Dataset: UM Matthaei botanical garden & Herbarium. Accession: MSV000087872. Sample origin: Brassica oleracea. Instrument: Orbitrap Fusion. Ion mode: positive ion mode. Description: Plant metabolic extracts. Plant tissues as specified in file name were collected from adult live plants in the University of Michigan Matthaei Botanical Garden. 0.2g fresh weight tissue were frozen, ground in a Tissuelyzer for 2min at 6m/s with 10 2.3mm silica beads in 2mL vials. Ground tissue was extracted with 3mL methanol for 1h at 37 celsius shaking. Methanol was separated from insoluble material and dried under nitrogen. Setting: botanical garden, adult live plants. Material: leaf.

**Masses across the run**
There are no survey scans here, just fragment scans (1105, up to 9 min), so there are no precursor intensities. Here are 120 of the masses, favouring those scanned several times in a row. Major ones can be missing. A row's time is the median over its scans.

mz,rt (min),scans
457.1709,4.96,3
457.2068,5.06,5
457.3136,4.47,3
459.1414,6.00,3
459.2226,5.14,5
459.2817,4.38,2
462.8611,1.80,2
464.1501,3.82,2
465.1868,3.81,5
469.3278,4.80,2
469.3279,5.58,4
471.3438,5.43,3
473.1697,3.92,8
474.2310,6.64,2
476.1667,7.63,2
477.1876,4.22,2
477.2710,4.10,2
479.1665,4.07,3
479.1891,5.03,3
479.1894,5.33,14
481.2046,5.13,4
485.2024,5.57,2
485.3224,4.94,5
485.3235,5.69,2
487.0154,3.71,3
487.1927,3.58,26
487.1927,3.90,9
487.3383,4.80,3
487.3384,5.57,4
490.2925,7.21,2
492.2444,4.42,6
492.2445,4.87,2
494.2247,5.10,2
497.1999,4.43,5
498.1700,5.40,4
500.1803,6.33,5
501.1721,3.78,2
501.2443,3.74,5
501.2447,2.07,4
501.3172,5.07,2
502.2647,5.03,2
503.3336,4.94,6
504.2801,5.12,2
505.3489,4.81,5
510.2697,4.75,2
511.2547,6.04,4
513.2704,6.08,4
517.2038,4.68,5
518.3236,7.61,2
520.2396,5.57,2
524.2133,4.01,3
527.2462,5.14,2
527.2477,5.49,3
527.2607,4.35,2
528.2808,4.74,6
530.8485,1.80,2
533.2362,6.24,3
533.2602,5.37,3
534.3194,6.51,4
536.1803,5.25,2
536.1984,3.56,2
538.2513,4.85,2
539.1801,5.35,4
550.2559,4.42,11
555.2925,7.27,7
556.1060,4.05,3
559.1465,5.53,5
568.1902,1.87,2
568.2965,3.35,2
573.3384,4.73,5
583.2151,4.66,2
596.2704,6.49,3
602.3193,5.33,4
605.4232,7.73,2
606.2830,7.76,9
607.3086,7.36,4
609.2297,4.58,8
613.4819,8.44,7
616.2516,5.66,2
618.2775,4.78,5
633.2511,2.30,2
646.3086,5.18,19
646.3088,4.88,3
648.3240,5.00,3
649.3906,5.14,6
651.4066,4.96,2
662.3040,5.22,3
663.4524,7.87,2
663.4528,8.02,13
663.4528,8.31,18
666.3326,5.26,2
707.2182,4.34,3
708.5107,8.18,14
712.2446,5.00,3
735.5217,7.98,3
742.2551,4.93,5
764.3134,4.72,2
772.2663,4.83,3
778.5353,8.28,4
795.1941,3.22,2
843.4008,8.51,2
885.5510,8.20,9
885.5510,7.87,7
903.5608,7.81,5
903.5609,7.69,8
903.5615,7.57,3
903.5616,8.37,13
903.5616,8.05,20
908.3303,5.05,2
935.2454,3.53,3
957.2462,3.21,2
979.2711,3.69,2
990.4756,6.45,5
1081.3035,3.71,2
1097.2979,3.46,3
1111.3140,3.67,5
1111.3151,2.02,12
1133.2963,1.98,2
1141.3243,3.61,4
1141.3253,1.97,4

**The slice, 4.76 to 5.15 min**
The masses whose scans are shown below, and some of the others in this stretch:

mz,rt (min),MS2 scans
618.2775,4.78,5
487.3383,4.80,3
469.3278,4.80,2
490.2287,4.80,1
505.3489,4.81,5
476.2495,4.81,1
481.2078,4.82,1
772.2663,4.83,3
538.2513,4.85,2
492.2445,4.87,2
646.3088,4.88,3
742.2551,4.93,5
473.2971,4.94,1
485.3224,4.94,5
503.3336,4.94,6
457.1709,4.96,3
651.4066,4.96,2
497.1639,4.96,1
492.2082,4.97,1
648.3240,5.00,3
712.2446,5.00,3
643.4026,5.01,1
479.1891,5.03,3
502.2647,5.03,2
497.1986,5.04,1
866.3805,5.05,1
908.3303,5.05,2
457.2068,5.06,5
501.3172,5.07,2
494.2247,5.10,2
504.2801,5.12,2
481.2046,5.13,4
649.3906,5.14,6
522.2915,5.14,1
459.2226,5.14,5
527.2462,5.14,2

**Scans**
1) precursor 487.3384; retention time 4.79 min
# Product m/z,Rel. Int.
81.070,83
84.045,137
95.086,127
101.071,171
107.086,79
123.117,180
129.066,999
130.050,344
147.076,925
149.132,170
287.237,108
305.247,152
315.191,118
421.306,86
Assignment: Likely formula C25H46N2O7 ([M+H]+, ion C25H47N2O7+). Estimated probability 0.96. Likely class: Carboxylic acids and derivatives.
Peak assignments:
  81.070 C6H9+
  84.045 C4H6NO+
  95.086 C7H11+
  101.071 C4H9N2O+
  107.086 C8H11+
  123.117 C9H15+
  129.066 C5H9N2O2+
  130.050 C5H8NO3+
  147.076 C5H11N2O3+
  149.132 C11H17+
  305.247 C20H33O2+
  315.191 C15H27N2O5+
  421.306 C24H41N2O4+

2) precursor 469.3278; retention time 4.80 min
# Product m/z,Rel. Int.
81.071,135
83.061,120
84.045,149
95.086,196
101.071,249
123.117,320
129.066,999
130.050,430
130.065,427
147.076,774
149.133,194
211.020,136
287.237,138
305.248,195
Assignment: Elutes with scan 1, and the two masses fit one molecule, C25H46N2O7, as [M+H]+ there and [M+H-H2O]+ here. So this ion is probably C25H45N2O6+.
Peak assignments:
  81.071 C6H9+
  83.061 C4H7N2+
  84.045 C4H6NO+
  95.086 C7H11+
  101.071 C4H9N2O+
  123.117 C9H15+
  129.066 C5H9N2O2+
  130.050 C5H8NO3+
  130.065 C9H8N+
  147.076 C5H11N2O3+
  149.133 C11H17+
  287.237 C20H31O+
  305.248 C20H33O2+

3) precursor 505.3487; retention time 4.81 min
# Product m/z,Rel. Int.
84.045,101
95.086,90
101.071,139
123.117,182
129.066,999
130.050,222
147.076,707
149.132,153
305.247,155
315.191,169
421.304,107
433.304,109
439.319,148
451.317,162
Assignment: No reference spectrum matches. Ranked ion formulas (unconfirmed): C25H49N2O8+, score 0.64. Top candidate: [M+H]+ of C25H48N2O8. If C25H49N2O8+: peaks explained: 451.317 C25H43N2O5+, 439.319 C24H43N2O5+, 315.191 C15H27N2O5+, 149.132 C11H17+, 147.076 C5H11N2O3+, 130.050 C5H8NO3+, 129.066 C5H9N2O2+, 123.117 C9H15+, 101.071 C4H9N2O+, 95.086 C7H11+, 84.045 C4H6NO+. Precursor loses 3 H2O to 451.317.

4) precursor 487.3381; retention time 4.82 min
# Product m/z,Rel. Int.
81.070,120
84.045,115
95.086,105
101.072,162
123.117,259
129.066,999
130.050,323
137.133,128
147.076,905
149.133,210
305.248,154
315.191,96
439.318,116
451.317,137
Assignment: Likely formula C25H46N2O7 ([M+H]+, ion C25H47N2O7+). Estimated probability 0.96. Likely class: Carboxylic acids and derivatives.
Peak assignments:
  81.070 C6H9+
  84.045 C4H6NO+
  95.086 C7H11+
  101.072 C4H9N2O+
  123.117 C9H15+
  129.066 C5H9N2O2+
  130.050 C5H8NO3+
  137.133 C10H17+
  147.076 C5H11N2O3+
  149.133 C11H17+
  305.248 C20H33O2+
  315.191 C15H27N2O5+
  439.318 C24H43N2O5+
  451.317 C25H43N2O5+

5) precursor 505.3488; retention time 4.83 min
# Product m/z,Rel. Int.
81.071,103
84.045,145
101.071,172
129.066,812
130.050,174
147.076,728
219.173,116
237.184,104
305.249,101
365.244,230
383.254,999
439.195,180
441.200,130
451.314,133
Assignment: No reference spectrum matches. Ranked ion formulas (unconfirmed): C25H49N2O8+, score 0.19. Small ions: 147.076 C5H11N2O3+, 130.050 C5H8NO3+, 129.066 C5H9N2O2+, 101.071 C4H9N2O+, 84.045 C4H6NO+, 81.071 C6H9+.

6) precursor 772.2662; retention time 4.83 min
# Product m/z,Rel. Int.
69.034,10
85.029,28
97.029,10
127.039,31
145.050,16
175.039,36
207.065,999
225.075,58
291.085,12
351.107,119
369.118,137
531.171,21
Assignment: Likely formula C34H42O19 ([M+NH4]+, ion C34H46NO19+). Estimated probability 0.98. Likely class: Cinnamic acids and derivatives.
Peak assignments:
  207.065 C11H11O4+
  225.075 C11H13O5+
  351.107 C17H19O8+
  369.118 C17H21O9+
Structure candidates for C34H42O19 [M+NH4]+, most likely first:
  3',6-Disinapoylsucrose, COc1cc(C=CC(=O)OCC2OC(OC3(CO)OC(CO)C(O)C3OC(=O)C=Cc3cc(OC)c(O)c(OC)c3)C(O)C(O)C2O)cc(OC)c1O, p=7%
  Sibiricose A4, COc1cc(C=CC(=O)OC2C(CO)OC(OC3(CO)OC(CO)C(O)C3OC(=O)C=Cc3cc(OC)c(O)c(OC)c3)C(O)C2O)cc(OC)c1O, p=6%
  COc1cc(C=CC(=O)OCC2OC(CO)(OC3OC(CO)C(O)C(OC(=O)C=Cc4cc(OC)c(O)c(OC)c4)C3O)C(O)C2O)cc(OC)c1O, p=5%
  1,2-Disinapoylgentiobiose, COc1cc(C=CC(=O)OC2OC(COC3OC(CO)C(O)C(O)C3O)C(O)C(O)C2OC(=O)C=Cc2cc(OC)c(O)c(OC)c2)cc(OC)c1O, p=4%
  COc1cc(C=CC(=O)OC2C(OC3(CO)OC(CO)C(O)C3OC(=O)C=Cc3cc(OC)c(O)c(OC)c3)OC(CO)C(O)C2O)cc(OC)c1O, p=4%
  something else, p=74%

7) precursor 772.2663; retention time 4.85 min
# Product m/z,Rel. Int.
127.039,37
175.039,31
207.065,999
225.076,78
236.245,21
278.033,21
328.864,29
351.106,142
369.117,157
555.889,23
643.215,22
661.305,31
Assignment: Likely formula C34H42O19 ([M+NH4]+, ion C34H46NO19+). Estimated probability 0.98. Likely class: Cinnamic acids and derivatives.
Peak assignments:
  207.065 C11H11O4+
  225.076 C11H13O5+
  351.106 C17H19O8+
  369.117 C17H21O9+
Structure candidates for C34H42O19 [M+NH4]+, most likely first:
  3',6-Disinapoylsucrose, COc1cc(C=CC(=O)OCC2OC(OC3(CO)OC(CO)C(O)C3OC(=O)C=Cc3cc(OC)c(O)c(OC)c3)C(O)C(O)C2O)cc(OC)c1O, p=7%
  Sibiricose A4, COc1cc(C=CC(=O)OC2C(CO)OC(OC3(CO)OC(CO)C(O)C3OC(=O)C=Cc3cc(OC)c(O)c(OC)c3)C(O)C2O)cc(OC)c1O, p=6%
  COc1cc(C=CC(=O)OCC2OC(CO)(OC3OC(CO)C(O)C(OC(=O)C=Cc4cc(OC)c(O)c(OC)c4)C3O)C(O)C2O)cc(OC)c1O, p=5%
  1,2-Disinapoylgentiobiose, COc1cc(C=CC(=O)OC2OC(COC3OC(CO)C(O)C(O)C3O)C(O)C(O)C2OC(=O)C=Cc2cc(OC)c(O)c(OC)c2)cc(OC)c1O, p=4%
  COc1cc(C=CC(=O)OC2C(OC3(CO)OC(CO)C(O)C3OC(=O)C=Cc3cc(OC)c(O)c(OC)c3)OC(CO)C(O)C2O)cc(OC)c1O, p=4%
  something else, p=74%

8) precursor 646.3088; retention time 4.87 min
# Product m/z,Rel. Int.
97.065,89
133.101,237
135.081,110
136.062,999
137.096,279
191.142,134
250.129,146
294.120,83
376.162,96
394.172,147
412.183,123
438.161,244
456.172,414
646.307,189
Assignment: Best ion formula, uncertain: C31H44N5O10+. Estimated probability 0.81.
Peak assignments:
  97.065 C6H9O+
  133.101 C10H13+
  135.081 C9H11O+
  136.062 C5H6N5+
  137.096 C9H13O+
  191.142 C11H17N3+•
  412.183 C17H26N5O7+
  438.161 C18H24N5O8+
  456.172 C18H26N5O9+
  646.307 precursor

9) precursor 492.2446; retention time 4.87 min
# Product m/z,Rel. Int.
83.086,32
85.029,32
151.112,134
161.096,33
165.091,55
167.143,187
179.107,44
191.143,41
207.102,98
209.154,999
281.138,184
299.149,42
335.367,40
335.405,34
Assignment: Likely formula C22H34O11 ([M+NH4]+, ion C22H38NO11+). Estimated probability 0.92.
Peak assignments:
  151.112 C10H15O+
  165.091 C10H13O2+
  167.143 C11H19O+
  179.107 C11H15O2+
  191.143 C13H19O+
  207.102 C12H15O3+
  209.154 C13H21O2+
  281.138 C15H21O5+
  299.149 C15H23O6+

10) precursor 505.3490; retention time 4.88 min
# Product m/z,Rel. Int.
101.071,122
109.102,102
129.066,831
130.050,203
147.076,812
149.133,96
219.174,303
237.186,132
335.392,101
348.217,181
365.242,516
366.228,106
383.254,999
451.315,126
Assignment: Best ion formula, uncertain: C25H49N2O8+. This ion alone may not settle the call. Estimated probability 0.70.
Peak assignments:
  101.071 C4H9N2O+
  109.102 C8H13+
  129.066 C5H9N2O2+
  130.050 C5H8NO3+
  147.076 C5H11N2O3+
  149.133 C11H17+
  219.174 C15H23O+
  237.186 C15H25O2+

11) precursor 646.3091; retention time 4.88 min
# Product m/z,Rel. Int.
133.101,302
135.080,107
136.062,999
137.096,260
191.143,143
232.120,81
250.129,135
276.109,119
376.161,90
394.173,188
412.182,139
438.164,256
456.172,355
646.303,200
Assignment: Best ion formula, uncertain: C31H44N5O10+. Estimated probability 0.81.
Peak assignments:
  133.101 C10H13+
  135.080 C9H11O+
  136.062 C5H6N5+
  137.096 C9H13O+
  191.143 C13H19O+
  232.120 C11H14N5O+
  250.129 C10H20NO6+
  412.182 C17H26N5O7+
  438.164 C18H24N5O8+
  456.172 C18H26N5O9+
  646.303 precursor

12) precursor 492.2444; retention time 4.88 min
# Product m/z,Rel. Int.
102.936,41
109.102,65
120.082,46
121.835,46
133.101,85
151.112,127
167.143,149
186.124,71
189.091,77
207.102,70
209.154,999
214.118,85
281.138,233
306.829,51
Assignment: Likely formula C22H34O11 ([M+NH4]+, ion C22H38NO11+). This scan alone may not settle the call. Estimated probability 0.89.
Peak assignments:
  109.102 C8H13+
  133.101 C10H13+
  151.112 C10H15O+
  167.143 C11H19O+
  189.091 C12H13O2+
  207.102 C12H15O3+
  209.154 C13H21O2+
  281.138 C15H21O5+

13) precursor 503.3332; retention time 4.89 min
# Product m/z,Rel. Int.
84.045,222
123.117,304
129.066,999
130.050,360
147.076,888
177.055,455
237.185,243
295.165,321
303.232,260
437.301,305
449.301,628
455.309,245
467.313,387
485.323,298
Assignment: Likely formula C25H46N2O8 ([M+H]+, ion C25H47N2O8+). Estimated probability 0.76.
Peak assignments:
  84.045 C4H6NO+
  123.117 C9H15+
  129.066 C5H9N2O2+
  130.050 C5H8NO3+
  147.076 C5H11N2O3+
  177.055 C10H9O3+
  237.185 C15H25O2+
  437.301 C24H41N2O5+
  449.301 C25H41N2O5+
  467.313 C25H43N2O6+
  485.323 C25H45N2O7+

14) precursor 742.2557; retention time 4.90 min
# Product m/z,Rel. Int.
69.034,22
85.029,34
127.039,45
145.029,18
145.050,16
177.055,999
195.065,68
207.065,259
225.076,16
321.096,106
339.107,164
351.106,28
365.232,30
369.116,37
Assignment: Tentatively COc1cc(C=CC(=O)OC2C(O)C(CO)OC(OC3(CO)OC(COC(=O)C=Cc4cc(OC)c(O)c(OC)c4)C(O)C3O)C2O)ccc1O or a related isomer (C33H40O18, [M+NH4]+). Estimated probability 0.52. Likely class: Cinnamic acids and derivatives.
Peak assignments:
  127.039 C6H7O3+
  177.055 C10H9O3+
  195.065 C10H11O4+
  207.065 C11H11O4+
  321.096 C16H17O7+
  339.107 C16H19O8+

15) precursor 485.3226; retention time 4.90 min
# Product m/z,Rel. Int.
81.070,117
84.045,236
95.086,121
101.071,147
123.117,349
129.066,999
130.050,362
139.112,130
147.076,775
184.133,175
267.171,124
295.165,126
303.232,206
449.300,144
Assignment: Comes out with scan 13, and the two masses fit one molecule, C25H46N2O8, as [M+H]+ there and [M+H-H2O]+ here. The ion is then C25H45N2O7+.
Peak assignments:
  81.070 C6H9+
  84.045 C4H6NO+
  95.086 C7H11+
  101.071 C4H9N2O+
  123.117 C9H15+
  129.066 C5H9N2O2+
  130.050 C5H8NO3+
  139.112 C9H15O+
  147.076 C5H11N2O3+
  184.133 C10H18NO2+
  267.171 C14H23N2O3+
  295.165 C15H23N2O4+
  303.232 C20H31O2+
  449.300 C25H41N2O5+

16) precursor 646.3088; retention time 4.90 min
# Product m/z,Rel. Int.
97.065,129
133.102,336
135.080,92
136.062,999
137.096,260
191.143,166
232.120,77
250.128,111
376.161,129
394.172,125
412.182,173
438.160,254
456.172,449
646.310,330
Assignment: Best ion formula, uncertain: C31H44N5O10+. Estimated probability 0.81.
Peak assignments:
  97.065 C6H9O+
  133.102 C10H13+
  135.080 C9H11O+
  136.062 C5H6N5+
  137.096 C9H13O+
  191.143 C13H19O+
  232.120 C11H14N5O+
  250.128 C10H20NO6+
  412.182 C17H26N5O7+
  438.160 C18H24N5O8+
  456.172 C18H26N5O9+
  646.310 precursor

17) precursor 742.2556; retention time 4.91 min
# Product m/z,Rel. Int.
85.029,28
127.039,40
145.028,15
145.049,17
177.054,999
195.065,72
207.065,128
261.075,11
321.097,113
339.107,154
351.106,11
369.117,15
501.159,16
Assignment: Tentatively COc1cc(C=CC(=O)OC2C(O)C(CO)OC(OC3(CO)OC(COC(=O)C=Cc4cc(OC)c(O)c(OC)c4)C(O)C3O)C2O)ccc1O or a related isomer (C33H40O18, [M+NH4]+). Estimated probability 0.53. Likely class: Cinnamic acids and derivatives.
Peak assignments:
  177.054 C10H9O3+
  195.065 C10H11O4+
  207.065 C11H11O4+
  321.097 C16H17O7+
  339.107 C16H19O8+

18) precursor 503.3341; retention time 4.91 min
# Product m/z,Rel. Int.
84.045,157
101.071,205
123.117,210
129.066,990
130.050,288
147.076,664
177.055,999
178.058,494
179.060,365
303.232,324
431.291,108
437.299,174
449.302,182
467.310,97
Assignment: Likely formula C25H46N2O8 ([M+H]+, ion C25H47N2O8+). Estimated probability 0.76.
Peak assignments:
  84.045 C4H6NO+
  101.071 C4H9N2O+
  123.117 C9H15+
  129.066 C5H9N2O2+
  130.050 C5H8NO3+
  147.076 C5H11N2O3+
  177.055 C10H9O3+
  179.060 C12H7N2+
  431.291 C25H39N2O4+
  449.302 C25H41N2O5+
  467.310 C25H43N2O6+

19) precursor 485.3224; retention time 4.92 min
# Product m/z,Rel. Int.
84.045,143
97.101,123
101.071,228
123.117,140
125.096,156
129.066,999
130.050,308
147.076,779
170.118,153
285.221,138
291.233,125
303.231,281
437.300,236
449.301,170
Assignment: Appears at about the same time as scan 13, and the two masses fit one molecule, C25H46N2O8, as [M+H]+ there and [M+H-H2O]+ here. That would make the ion C25H45N2O7+.
Peak assignments:
  84.045 C4H6NO+
  97.101 C7H13+
  101.071 C4H9N2O+
  123.117 C9H15+
  125.096 C8H13O+
  129.066 C5H9N2O2+
  130.050 C5H8NO3+
  147.076 C5H11N2O3+
  170.118 C9H16NO2+
  291.233 C19H31O2+
  303.231 C20H31O2+
  437.300 C24H41N2O5+
  449.301 C25H41N2O5+

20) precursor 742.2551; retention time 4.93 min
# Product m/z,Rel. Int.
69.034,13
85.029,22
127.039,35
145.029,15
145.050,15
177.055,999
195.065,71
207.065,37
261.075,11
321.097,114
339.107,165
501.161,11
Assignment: Tentatively COc1cc(C=CC(=O)OC2C(O)C(CO)OC(OC3(CO)OC(COC(=O)C=Cc4cc(OC)c(O)c(OC)c4)C(O)C3O)C2O)ccc1O or a related isomer (C33H40O18, [M+NH4]+). Estimated probability 0.52. Likely class: Cinnamic acids and derivatives.
Peak assignments:
  177.055 C10H9O3+
  195.065 C10H11O4+
  321.097 C16H17O7+
  339.107 C16H19O8+

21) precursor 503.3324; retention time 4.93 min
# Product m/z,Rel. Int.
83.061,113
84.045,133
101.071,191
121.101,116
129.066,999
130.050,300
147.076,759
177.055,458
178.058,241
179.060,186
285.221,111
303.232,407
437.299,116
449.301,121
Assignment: Likely formula C25H46N2O8 ([M+H]+, ion C25H47N2O8+). Estimated probability 0.76.
Peak assignments:
  83.061 C4H7N2+
  84.045 C4H6NO+
  101.071 C4H9N2O+
  121.101 C9H13+
  129.066 C5H9N2O2+
  130.050 C5H8NO3+
  147.076 C5H11N2O3+
  177.055 C10H9O3+
  179.060 C12H7N2+
  449.301 C25H41N2O5+

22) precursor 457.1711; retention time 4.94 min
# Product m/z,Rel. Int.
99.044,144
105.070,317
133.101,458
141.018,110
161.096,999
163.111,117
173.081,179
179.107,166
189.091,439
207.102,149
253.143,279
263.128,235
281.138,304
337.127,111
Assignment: The ion is C21H29O11+. Estimated probability 0.96.
Peak assignments:
  99.044 C5H7O2+
  105.070 C8H9+
  133.101 C10H13+
  141.018 C6H5O4+
  161.096 C11H13O+
  163.111 C11H15O+
  173.081 C8H13O4+
  179.107 C11H15O2+
  189.091 C12H13O2+
  207.102 C12H15O3+
  253.143 C14H21O4+
  263.128 C15H19O4+
  281.138 C15H21O5+
  337.127 C17H21O7+

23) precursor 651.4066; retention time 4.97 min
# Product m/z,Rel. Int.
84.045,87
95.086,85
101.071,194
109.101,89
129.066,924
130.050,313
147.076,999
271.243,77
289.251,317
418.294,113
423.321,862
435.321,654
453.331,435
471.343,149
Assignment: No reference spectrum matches. No formula scored well. Precursor loses C6H12O6 to 471.343. Small ions: 147.076 C5H11N2O3+, 130.050 C5H8NO3+, 129.066 C5H9N2O2+, 109.101 C8H13+, 101.071 C4H9N2O+, 95.086 C7H11+, 84.045 C4H6NO+.

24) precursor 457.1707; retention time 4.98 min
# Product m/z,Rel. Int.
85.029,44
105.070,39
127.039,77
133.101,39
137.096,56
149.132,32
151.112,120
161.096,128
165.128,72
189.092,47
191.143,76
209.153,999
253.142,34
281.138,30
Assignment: The ion is best explained as C21H29O11+.
Peak assignments:
  85.029 C4H5O2+
  127.039 C6H7O3+
  137.096 C9H13O+
  151.112 C10H15O+
  161.096 C11H13O+
  165.128 C11H17O+
  189.092 C12H13O2+
  191.143 C13H19O+
  209.153 C13H21O2+

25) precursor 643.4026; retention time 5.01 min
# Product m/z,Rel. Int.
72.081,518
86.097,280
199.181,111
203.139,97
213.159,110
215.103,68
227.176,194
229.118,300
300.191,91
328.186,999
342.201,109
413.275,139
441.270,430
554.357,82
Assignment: Best ion formula, uncertain: C30H55N6O9+. Estimated probability 0.68.
Peak assignments:
  72.081 C4H10N+
  86.097 C5H12N+
  199.181 C11H23N2O+
  203.139 C9H19N2O3+
  213.159 C11H21N2O2+
  215.103 C9H15N2O4+
  227.176 C12H23N2O2+
  229.118 C10H17N2O4+
  300.191 C14H26N3O4+
  328.186 C15H26N3O5+
  441.270 C21H37N4O6+
  554.357 C27H48N5O7+

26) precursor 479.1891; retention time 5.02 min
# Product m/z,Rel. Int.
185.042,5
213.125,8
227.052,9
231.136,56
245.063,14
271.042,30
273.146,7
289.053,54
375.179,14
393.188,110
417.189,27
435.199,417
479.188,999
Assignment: Likely formula C22H32O10 ([M+Na]+, ion C22H32NaO10+). Estimated probability 0.97.
Peak assignments:
  231.136 C13H20NaO2+
  271.042 C9H12NaO8+
  289.053 C9H14NaO9+
  393.188 C19H30NaO7+
  417.189 C21H30NaO7+
  435.199 C21H32NaO8+
  479.188 precursor
Structure candidates for C22H32O10 [M+Na]+, most likely first:
  CC1=CC(=O)CC(C)(C)C1C=CC(C)OC1OC(COC(=O)CC(=O)O)C(O)C(O)C1O (in silico), p=16%
  something else, p=84%

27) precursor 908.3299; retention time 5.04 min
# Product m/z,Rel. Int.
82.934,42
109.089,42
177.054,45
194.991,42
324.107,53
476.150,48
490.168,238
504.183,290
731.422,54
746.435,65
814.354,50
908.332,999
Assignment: Best ion formula, uncertain: C39H56NO23+. The selected precursor is its M+2 isotope peak. Estimated probability 0.59.

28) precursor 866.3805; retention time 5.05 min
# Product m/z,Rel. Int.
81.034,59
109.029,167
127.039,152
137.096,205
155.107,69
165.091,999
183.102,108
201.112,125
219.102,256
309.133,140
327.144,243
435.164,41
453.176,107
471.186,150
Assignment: Likely formula C42H56O18 ([M+NH4]+, ion C42H60NO18+). Estimated probability 0.71.
Peak assignments:
  81.034 C5H5O+
  109.029 C6H5O2+
  127.039 C6H7O3+
  137.096 C9H13O+
  155.107 C9H15O2+
  165.091 C10H13O2+
  183.102 C10H15O3+
  201.112 C10H17O4+
  219.102 C13H15O3+
  309.133 C16H21O6+
  327.144 C16H23O7+
  435.164 C22H27O9+
  453.176 C22H29O10+
  471.186 C22H31O11+

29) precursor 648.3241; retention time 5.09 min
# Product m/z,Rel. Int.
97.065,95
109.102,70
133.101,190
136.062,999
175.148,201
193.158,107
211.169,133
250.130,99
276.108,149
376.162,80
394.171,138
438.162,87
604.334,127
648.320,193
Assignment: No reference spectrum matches. No formula scored well. Precursor loses CO2 to 604.334. Small ions: 133.101 C10H13+, 109.102 C8H13+, 97.065 C6H9O+.

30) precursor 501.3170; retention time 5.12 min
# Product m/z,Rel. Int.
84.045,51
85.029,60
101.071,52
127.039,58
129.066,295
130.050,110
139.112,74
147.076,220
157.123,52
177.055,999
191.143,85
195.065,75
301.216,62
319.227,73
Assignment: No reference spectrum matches. No formula scored well. Small ions: 157.123 C9H17O2+, 147.076 C5H11N2O3+, 130.050 C5H8NO3+, 129.066 C5H9N2O2+, 101.071 C4H9N2O+, 85.029 C4H5O2+, 84.045 C4H6NO+.

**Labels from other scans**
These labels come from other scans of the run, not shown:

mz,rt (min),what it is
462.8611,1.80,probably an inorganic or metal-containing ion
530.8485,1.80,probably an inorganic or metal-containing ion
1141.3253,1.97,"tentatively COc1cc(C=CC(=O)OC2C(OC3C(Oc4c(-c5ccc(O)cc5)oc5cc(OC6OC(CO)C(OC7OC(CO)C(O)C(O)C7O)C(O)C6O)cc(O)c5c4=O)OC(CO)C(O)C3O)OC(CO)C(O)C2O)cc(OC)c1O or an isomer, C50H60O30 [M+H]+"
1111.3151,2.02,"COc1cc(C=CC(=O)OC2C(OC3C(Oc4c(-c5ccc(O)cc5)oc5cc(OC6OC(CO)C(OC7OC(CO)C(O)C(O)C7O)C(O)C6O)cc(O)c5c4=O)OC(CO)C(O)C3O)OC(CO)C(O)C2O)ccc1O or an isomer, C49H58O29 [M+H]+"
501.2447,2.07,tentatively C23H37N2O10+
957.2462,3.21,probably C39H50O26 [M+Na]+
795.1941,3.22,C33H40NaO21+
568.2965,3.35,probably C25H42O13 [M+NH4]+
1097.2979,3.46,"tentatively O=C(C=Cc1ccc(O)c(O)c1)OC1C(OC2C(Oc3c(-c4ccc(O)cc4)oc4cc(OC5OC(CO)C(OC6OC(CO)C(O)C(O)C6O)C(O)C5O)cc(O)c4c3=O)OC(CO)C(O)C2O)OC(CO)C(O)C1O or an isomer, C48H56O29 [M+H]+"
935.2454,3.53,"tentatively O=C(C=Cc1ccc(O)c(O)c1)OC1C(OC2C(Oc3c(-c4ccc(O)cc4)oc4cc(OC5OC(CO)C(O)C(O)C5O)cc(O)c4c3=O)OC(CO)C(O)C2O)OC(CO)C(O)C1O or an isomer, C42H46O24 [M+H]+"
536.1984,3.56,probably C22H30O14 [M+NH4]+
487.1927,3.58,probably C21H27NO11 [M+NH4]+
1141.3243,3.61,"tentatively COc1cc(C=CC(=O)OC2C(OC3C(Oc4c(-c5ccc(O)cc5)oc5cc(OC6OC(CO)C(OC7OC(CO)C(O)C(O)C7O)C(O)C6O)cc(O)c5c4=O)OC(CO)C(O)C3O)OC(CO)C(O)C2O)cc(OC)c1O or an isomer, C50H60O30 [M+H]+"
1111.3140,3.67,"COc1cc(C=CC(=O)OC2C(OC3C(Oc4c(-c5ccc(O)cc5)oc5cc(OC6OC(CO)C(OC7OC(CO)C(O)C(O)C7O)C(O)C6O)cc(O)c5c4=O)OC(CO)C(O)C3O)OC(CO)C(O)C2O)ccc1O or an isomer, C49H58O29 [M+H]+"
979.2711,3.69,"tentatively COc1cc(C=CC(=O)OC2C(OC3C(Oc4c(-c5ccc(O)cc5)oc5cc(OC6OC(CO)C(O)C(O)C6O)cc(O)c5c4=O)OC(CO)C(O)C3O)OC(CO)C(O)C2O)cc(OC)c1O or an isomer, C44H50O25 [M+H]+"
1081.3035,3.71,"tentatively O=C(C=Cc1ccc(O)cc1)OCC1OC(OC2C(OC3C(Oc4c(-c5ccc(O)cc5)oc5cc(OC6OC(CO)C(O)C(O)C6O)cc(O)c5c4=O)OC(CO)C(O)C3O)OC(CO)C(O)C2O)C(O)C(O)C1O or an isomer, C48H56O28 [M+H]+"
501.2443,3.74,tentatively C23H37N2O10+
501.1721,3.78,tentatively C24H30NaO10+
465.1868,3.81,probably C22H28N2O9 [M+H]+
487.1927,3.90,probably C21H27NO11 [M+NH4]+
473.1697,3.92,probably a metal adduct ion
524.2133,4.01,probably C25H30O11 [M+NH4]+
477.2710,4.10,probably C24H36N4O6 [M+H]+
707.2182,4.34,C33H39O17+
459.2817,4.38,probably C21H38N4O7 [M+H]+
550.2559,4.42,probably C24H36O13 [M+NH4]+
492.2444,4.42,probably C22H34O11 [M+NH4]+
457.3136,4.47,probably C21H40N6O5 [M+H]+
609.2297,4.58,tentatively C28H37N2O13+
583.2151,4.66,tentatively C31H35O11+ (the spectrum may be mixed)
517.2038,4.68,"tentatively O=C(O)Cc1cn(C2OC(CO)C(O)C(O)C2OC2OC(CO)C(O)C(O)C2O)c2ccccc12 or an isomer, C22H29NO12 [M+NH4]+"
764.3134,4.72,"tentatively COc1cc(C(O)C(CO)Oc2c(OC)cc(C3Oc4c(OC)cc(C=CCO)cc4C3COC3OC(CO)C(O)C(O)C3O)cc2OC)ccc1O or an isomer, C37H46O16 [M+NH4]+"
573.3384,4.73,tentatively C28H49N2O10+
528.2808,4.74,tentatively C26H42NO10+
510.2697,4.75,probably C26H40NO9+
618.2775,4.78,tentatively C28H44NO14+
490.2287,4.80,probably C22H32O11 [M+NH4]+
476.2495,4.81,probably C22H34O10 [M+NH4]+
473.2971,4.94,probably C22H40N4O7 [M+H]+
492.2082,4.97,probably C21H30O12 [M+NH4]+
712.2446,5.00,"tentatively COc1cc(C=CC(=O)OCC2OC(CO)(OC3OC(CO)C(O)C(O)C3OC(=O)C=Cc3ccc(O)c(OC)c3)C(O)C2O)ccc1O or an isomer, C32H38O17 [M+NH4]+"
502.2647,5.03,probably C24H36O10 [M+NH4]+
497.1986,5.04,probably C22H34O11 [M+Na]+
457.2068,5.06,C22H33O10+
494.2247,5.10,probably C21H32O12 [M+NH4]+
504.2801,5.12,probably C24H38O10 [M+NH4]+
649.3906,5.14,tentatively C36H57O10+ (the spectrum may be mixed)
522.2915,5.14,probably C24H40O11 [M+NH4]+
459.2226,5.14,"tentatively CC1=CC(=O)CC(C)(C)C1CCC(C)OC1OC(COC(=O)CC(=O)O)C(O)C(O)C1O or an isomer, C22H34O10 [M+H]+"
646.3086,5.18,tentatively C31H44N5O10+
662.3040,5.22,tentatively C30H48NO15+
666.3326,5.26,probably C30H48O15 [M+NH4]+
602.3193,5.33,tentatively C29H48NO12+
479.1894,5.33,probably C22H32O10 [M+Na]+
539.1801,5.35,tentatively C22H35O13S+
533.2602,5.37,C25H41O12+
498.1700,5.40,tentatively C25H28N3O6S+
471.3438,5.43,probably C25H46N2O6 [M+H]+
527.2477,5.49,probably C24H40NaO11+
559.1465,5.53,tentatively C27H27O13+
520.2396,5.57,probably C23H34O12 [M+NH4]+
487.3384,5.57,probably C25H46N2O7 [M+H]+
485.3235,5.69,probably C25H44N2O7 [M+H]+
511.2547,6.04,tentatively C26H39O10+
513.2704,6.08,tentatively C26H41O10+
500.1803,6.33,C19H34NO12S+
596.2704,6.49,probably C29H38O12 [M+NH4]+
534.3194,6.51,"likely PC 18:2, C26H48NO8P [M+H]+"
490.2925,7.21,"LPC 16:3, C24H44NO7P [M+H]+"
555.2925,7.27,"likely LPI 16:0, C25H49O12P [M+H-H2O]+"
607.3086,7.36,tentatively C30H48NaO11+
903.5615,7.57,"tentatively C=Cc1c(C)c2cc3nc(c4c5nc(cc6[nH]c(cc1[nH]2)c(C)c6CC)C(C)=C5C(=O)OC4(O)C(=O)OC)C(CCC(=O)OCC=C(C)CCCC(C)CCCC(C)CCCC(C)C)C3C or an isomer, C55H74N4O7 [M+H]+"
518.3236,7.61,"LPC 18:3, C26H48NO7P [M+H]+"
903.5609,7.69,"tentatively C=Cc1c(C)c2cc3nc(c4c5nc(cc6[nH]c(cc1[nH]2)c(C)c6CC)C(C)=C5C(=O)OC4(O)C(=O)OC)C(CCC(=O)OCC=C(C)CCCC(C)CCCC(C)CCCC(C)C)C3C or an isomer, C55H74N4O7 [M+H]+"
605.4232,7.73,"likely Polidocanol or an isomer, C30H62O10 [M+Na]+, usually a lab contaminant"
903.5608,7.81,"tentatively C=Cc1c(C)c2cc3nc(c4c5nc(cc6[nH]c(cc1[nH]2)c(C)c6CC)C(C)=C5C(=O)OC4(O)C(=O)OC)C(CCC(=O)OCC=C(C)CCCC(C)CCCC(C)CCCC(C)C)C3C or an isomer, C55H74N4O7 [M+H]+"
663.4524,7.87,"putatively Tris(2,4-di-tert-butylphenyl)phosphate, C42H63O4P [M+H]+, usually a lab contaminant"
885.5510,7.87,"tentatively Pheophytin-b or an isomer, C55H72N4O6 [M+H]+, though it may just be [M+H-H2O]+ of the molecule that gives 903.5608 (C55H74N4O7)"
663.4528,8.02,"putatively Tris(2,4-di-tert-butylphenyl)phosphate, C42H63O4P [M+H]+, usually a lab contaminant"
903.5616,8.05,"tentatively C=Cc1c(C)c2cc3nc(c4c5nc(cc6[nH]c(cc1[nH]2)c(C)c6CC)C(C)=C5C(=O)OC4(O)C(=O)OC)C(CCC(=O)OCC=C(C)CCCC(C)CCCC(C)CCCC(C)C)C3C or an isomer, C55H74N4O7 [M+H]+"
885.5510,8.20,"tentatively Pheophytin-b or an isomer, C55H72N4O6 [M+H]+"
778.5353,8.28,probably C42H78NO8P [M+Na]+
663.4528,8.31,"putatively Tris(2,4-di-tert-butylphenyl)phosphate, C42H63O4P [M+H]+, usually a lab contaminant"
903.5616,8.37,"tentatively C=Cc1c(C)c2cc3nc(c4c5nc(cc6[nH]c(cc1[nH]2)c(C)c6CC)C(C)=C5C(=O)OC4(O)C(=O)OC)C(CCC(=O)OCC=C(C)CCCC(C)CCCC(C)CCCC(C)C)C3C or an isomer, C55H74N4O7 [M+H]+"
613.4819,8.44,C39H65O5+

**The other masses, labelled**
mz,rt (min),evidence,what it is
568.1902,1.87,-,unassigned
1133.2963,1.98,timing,probably [M+Na]+ of the molecule that gives 1111.3151 (C49H58O29)
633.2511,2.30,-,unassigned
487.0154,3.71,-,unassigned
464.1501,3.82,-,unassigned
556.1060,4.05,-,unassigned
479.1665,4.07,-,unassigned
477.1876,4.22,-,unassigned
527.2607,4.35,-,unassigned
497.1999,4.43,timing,probably [M+Na]+ of the molecule that gives 492.2444 (C22H34O11)
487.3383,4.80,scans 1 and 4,probably C25H46N2O7 [M+H]+
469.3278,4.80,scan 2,probably C25H44N2O6 [M+H]+
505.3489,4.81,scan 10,tentatively C25H49N2O8+
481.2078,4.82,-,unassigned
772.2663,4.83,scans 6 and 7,probably C34H42O19 [M+NH4]+
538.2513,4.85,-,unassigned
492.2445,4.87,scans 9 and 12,probably C22H34O11 [M+NH4]+
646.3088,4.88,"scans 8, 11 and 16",tentatively C31H44N5O10+
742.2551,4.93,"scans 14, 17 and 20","tentatively COc1cc(C=CC(=O)OC2C(O)C(CO)OC(OC3(CO)OC(COC(=O)C=Cc4cc(OC)c(O)c(OC)c4)C(O)C3O)C2O)ccc1O or an isomer, C33H40O18 [M+NH4]+"
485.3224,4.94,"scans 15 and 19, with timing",probably [M+H-H2O]+ of the molecule that gives 503.3336 (C25H46N2O8)
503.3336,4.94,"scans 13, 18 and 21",probably C25H46N2O8 [M+H]+
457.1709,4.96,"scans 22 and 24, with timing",probably [M+H-H2O]+ of the molecule that gives 492.2082 (C21H30O12)
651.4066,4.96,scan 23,unassigned
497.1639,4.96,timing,probably [M+Na]+ of the molecule that gives 492.2082 (C21H30O12)
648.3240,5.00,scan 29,unassigned
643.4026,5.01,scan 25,tentatively C30H55N6O9+
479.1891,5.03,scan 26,probably C22H32O10 [M+Na]+
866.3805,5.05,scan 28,probably C42H56O18 [M+NH4]+
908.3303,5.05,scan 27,perhaps an isotope peak of C39H56NO23+
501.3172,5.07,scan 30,unassigned
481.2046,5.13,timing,probably [M+Na]+ of the molecule that gives 459.2226 (C22H34O10)
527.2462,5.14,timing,probably [M+Na]+ of the molecule that gives 522.2915 (C24H40O11)
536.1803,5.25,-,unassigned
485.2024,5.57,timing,probably [M+H-H2O]+ of the molecule that gives 520.2396 (C23H34O12)
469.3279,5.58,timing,probably [M+H-H2O]+ of the molecule that gives 487.3384 (C25H46N2O7)
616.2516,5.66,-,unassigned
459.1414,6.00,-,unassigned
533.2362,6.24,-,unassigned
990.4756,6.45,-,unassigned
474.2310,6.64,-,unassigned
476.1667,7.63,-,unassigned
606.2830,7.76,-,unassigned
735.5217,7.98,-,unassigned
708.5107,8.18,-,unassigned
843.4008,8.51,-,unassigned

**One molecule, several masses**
- At 2.02 min, 2 masses probably come from one molecule, COc1cc(C=CC(=O)OC2C(OC3C(Oc4c(-c5ccc(O)cc5)oc5cc(OC6OC(CO)C(OC7OC(CO)C(O)C(O)C7O)C(O)C6O)cc(O)c5c4=O)OC(CO)C(O)C3O)OC(CO)C(O)C2O)ccc1O or an isomer (C49H58O29): 1111.3151 [M+H]+ and 1133.2963 [M+Na]+.
- At 4.42 min, 2 masses probably come from one molecule, C22H34O11: 492.2444 [M+NH4]+ and 497.1999 [M+Na]+.
- At 4.94 min, 2 masses probably come from one molecule, C25H46N2O8: 503.3336 [M+H]+ and 485.3224 [M+H-H2O]+.
- At 4.97 min, 3 masses probably come from one molecule, C21H30O12: 492.2082 [M+NH4]+, 497.1639 [M+Na]+ and 457.1709 [M+H-H2O]+.
- At 5.14 min, 2 masses probably come from one molecule, C24H40O11: 522.2915 [M+NH4]+ and 527.2462 [M+Na]+.
- At 5.14 min, 2 masses probably come from one molecule, tentatively CC1=CC(=O)CC(C)(C)C1CCC(C)OC1OC(COC(=O)CC(=O)O)C(O)C(O)C1O or an isomer (C22H34O10): 459.2226 [M+H]+ and 481.2046 [M+Na]+.
- At 5.57 min, 2 masses probably come from one molecule, C23H34O12: 520.2396 [M+NH4]+ and 485.2024 [M+H-H2O]+.
- At 5.57 min, 2 masses probably come from one molecule, C25H46N2O7: 487.3384 [M+H]+ and 469.3279 [M+H-H2O]+.